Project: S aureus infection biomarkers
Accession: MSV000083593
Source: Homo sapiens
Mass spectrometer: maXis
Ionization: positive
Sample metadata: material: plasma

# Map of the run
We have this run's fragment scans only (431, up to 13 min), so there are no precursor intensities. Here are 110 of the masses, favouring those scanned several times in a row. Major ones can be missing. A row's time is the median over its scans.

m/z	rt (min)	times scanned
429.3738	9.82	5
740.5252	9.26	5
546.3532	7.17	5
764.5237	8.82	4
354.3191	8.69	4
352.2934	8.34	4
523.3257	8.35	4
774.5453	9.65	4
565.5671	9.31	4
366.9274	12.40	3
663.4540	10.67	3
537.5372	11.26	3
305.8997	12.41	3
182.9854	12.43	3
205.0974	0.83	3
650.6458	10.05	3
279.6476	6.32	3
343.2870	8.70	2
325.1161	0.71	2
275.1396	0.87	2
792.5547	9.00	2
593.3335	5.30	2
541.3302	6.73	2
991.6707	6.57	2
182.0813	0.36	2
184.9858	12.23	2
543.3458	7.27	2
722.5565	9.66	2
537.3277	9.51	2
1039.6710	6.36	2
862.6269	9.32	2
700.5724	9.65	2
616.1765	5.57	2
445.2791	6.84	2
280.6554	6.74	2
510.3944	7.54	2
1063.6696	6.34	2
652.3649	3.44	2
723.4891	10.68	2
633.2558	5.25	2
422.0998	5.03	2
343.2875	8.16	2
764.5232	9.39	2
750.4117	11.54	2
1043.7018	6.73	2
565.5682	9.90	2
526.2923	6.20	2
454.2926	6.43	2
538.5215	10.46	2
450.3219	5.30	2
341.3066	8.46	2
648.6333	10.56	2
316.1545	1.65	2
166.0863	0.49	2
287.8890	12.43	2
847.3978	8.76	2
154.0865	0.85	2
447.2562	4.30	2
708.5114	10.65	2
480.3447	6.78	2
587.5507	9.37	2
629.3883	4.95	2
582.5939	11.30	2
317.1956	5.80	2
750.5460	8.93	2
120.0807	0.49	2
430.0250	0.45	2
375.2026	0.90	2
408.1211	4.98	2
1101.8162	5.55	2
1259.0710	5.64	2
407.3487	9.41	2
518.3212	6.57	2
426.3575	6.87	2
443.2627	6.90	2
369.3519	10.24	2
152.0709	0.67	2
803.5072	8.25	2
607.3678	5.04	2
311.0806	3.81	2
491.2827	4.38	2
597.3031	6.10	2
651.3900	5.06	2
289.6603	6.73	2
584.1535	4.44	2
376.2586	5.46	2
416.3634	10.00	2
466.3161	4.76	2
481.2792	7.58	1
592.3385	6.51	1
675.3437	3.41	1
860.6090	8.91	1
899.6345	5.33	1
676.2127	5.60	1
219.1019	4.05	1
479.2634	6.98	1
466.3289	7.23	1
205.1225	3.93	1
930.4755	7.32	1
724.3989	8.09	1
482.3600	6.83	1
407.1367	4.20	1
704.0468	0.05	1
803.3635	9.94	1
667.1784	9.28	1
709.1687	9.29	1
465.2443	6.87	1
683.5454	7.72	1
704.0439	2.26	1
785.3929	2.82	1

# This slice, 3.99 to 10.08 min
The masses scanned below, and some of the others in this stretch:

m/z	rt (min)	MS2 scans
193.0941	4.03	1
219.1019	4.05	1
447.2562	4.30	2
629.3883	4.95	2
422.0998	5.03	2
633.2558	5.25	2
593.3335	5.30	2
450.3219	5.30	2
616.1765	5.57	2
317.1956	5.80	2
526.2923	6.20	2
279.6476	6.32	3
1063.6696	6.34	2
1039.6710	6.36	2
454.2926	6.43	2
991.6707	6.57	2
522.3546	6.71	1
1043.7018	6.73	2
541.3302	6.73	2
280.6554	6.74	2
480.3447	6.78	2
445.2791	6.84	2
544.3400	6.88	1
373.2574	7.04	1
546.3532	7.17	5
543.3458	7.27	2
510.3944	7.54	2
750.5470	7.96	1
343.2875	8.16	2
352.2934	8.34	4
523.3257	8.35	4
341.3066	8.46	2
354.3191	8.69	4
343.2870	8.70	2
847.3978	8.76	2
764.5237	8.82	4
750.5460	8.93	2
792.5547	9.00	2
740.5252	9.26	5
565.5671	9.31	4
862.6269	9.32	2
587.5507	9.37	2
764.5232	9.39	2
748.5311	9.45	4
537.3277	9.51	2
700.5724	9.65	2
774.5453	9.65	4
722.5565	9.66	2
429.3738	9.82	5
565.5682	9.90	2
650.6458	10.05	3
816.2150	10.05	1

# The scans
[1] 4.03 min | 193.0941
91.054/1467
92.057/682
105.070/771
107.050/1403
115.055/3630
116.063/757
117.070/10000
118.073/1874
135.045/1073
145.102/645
Low-mass fragments fit 145.102 C11H13+. No confident formula. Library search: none.

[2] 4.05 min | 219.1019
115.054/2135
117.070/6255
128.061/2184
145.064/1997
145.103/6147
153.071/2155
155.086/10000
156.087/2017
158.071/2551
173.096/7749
Precursor loses CH2O2 to 173.096, CH2O2 + H2O to 155.086, C2H2O3 to 145.103. Tentative formulas, best first: C13H15O3+, score 0.84. Under C13H15O3+: assigned ions: 173.096 C12H13O+, 155.086 C12H11+, 153.071 C12H9+, 145.064 C10H9O+, 117.070 C9H9+, 115.054 C9H7+. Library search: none.

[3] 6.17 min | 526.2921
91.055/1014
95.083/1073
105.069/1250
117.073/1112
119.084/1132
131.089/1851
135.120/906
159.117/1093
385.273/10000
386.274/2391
Ion formula C27H45NO7P+; adduct and structure open.

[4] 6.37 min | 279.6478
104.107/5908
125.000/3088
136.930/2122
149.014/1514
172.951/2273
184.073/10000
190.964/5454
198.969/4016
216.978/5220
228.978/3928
No confident formula. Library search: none.

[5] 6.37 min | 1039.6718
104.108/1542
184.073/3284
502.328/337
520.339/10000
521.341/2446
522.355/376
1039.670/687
Best ion formula, uncertain: C52H101N2O14P2+. A better scan would help confirm this. Some main peaks are unassigned, so the spectrum may be mixed.

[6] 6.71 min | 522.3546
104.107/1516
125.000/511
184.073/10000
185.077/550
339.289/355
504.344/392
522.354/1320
lysophosphatidylcholine; LPC 18:1; C26H52NO7P; [M+H]+.
Peak formulas, by exact mass:
- 104.107: C5H14NO+
- 125.000: C2H6O4P+
- 184.073: C5H15NO4P+
- 522.354: C26H53NO7P+ precursor

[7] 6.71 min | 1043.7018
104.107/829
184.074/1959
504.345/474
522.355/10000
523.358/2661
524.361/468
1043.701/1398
Elutes with scan 6, and together they fit one molecule, C26H52NO7P, as [M+H]+ there and [2M+H]+ here. That would make the ion C52H105N2O14P2+.

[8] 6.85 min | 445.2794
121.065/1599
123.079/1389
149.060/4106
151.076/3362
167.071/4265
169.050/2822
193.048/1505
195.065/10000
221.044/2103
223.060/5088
Low-mass fragments fit 151.076 C9H11O2+, 121.065 C8H9O+. No confident formula. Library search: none.

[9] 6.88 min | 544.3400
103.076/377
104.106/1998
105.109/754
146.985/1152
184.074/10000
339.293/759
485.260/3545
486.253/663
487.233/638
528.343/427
Probably LPC 20:4, C28H50NO7P, as [M+H]+.
Peak formulas, by exact mass:
- 104.106: C5H14NO+
- 146.985: C4H4O4P+
- 184.074: C5H15NO4P+

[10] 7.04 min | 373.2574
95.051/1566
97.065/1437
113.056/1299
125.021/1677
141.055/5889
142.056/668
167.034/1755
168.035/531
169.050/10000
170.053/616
Low-mass fragments fit 141.055 C7H9O3+, 97.065 C6H9O+. No confident formula. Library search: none.

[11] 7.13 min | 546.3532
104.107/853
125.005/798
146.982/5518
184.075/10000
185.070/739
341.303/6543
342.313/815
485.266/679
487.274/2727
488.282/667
Ion formula C28H53NO7P+; adduct and structure open. A better scan would help confirm this.

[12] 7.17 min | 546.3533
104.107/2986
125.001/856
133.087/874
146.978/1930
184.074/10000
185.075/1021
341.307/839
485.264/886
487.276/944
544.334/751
Ion formula C26H54NNaO7P+; adduct and structure open. A better scan would help confirm this.
Peak formulas, by exact mass:
- 104.107: C5H14NO+

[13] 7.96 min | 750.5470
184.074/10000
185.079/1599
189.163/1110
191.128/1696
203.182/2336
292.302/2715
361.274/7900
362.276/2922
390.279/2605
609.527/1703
Ion formula C43H77NO7P+; adduct and structure open. A better scan would help confirm this.
Peak formulas, by exact mass:
- 184.074: C5H15NO4P+
- 191.128: C9H19O4+
- 361.274: C23H37O3+
- 390.279: C27H36NO+
- 609.527: C41H69O3+

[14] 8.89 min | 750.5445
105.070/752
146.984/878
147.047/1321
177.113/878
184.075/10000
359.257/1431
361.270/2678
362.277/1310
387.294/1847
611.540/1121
Best ion formula, uncertain: C43H77NO7P+.
Peak formulas, by exact mass:
- 105.070: C8H9+
- 146.984: C4H4O4P+
- 184.075: C12H10NO+
- 359.257: C23H35O3+
- 387.294: C28H37N+•
- 611.540: C41H71O3+

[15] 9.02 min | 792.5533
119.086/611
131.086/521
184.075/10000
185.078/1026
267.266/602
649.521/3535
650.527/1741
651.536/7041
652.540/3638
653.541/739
Ion formula C45H79NO8P+; adduct and structure open.

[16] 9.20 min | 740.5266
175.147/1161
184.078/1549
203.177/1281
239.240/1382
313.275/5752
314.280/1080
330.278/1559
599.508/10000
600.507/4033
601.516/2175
Precursor loses C2H8NO4P to 599.508. No confident formula. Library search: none.

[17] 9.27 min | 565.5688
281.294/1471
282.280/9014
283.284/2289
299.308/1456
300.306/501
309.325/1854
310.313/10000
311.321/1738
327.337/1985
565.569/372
Ion formula C36H73N2O2+; adduct and structure open. A better scan would help confirm this.

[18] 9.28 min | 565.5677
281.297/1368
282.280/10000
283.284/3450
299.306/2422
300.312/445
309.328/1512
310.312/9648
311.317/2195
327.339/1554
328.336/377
[M+H]+ of C36H72N2O2; probably N-[2-(hexadecanoylamino)ethyl]octadecanamide, CCCCCCCCCCCCCCCCCC(=O)NCCNC(=O)CCCCCCCCCCCCCCC or a near isomer.
Peak formulas, by exact mass:
- 282.280: C18H36NO+
- 299.306: C18H39N2O+
- 309.328: C20H41N2+
- 310.312: C20H40NO+

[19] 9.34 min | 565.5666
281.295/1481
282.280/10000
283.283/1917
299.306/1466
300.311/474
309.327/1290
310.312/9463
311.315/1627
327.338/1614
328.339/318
[M+H]+ of C36H72N2O2; probably N-[2-(hexadecanoylamino)ethyl]octadecanamide, CCCCCCCCCCCCCCCCCC(=O)NCCNC(=O)CCCCCCCCCCCCCCC or a near isomer. Class: Fatty Acyls.
Peak formulas, by exact mass:
- 281.295: C18H37N2+
- 282.280: C18H36NO+
- 299.306: C18H39N2O+
- 309.327: C20H41N2+
- 310.312: C20H40NO+
- 327.338: C20H43N2O+

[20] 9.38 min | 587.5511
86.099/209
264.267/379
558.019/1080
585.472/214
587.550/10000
Appears at about the same time as scan 18, and the two masses fit one molecule, C36H72N2O2, as [M+H]+ there and [M+Na]+ here. That would make the ion C36H72N2NaO2+.

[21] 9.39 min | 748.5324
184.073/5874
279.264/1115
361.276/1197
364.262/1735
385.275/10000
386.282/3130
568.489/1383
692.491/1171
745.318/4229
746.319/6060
No confident formula. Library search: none.

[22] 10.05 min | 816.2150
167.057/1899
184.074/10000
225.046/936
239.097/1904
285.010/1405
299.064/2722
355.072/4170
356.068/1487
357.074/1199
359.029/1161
Likely siloxane background ion.

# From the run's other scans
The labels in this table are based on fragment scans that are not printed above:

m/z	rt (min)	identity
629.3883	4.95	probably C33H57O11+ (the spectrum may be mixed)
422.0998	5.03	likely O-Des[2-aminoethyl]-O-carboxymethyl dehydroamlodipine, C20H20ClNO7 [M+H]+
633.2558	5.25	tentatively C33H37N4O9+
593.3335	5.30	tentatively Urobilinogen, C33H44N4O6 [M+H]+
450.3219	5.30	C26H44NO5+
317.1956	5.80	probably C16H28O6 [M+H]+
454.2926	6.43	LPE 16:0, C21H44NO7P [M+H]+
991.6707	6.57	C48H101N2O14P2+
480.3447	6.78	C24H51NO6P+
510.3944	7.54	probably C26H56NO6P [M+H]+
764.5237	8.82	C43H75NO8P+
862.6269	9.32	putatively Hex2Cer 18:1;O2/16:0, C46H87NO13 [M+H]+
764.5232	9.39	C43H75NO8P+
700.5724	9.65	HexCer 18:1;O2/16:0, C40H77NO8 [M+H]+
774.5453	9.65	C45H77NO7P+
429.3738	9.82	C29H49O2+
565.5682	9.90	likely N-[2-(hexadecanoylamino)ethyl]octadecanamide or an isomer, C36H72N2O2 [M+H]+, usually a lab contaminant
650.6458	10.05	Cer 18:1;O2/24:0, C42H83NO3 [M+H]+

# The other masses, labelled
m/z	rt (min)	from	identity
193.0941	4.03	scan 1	unknown
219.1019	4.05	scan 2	unknown
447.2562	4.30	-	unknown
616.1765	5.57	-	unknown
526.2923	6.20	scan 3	probably C27H45NO7P+
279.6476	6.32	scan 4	unknown
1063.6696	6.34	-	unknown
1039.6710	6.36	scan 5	tentatively C52H101N2O14P2+ (the spectrum may be mixed)
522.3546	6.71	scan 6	LPC 18:1, C26H52NO7P [M+H]+
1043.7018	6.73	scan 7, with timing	probably [2M+H]+ of the molecule that gives 522.3546 (LPC 18:1)
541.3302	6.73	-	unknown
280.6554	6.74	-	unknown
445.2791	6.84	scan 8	unknown
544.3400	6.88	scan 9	likely LPC 20:4, C28H50NO7P [M+H]+
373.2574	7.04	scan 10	unknown
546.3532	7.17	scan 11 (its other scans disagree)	probably C28H53NO7P+
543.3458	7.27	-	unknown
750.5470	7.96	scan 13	probably C43H77NO7P+
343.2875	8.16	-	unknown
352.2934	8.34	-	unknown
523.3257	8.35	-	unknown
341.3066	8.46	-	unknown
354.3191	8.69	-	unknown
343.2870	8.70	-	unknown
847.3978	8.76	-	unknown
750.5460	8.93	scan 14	tentatively C43H77NO7P+
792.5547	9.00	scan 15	probably C45H79NO8P+
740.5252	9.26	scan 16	unknown
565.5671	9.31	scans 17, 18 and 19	likely N-[2-(hexadecanoylamino)ethyl]octadecanamide or an isomer, C36H72N2O2 [M+H]+, usually a lab contaminant
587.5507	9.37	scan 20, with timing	probably [M+Na]+ of the molecule that gives 565.5671 (likely N-[2-(hexadecanoylamino)ethyl]octadecanamide or an isomer), usually a lab contaminant
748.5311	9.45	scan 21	unknown
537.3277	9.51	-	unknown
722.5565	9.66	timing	probably [M+Na]+ of the molecule that gives 700.5724 (HexCer 18:1;O2/16:0)
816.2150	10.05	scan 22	probably a siloxane background ion

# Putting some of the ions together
- At 6.71 min, 2 masses probably come from one molecule, LPC 18:1 (C26H52NO7P): 522.3546 [M+H]+ and 1043.7018 [2M+H]+.
- At 9.31 min, 2 masses probably come from one molecule, likely N-[2-(hexadecanoylamino)ethyl]octadecanamide or an isomer (C36H72N2O2), usually a lab contaminant: 565.5671 [M+H]+ and 587.5507 [M+Na]+.
- At 9.65 min, 2 masses probably come from one molecule, HexCer 18:1;O2/16:0 (C40H77NO8): 700.5724 [M+H]+ and 722.5565 [M+Na]+.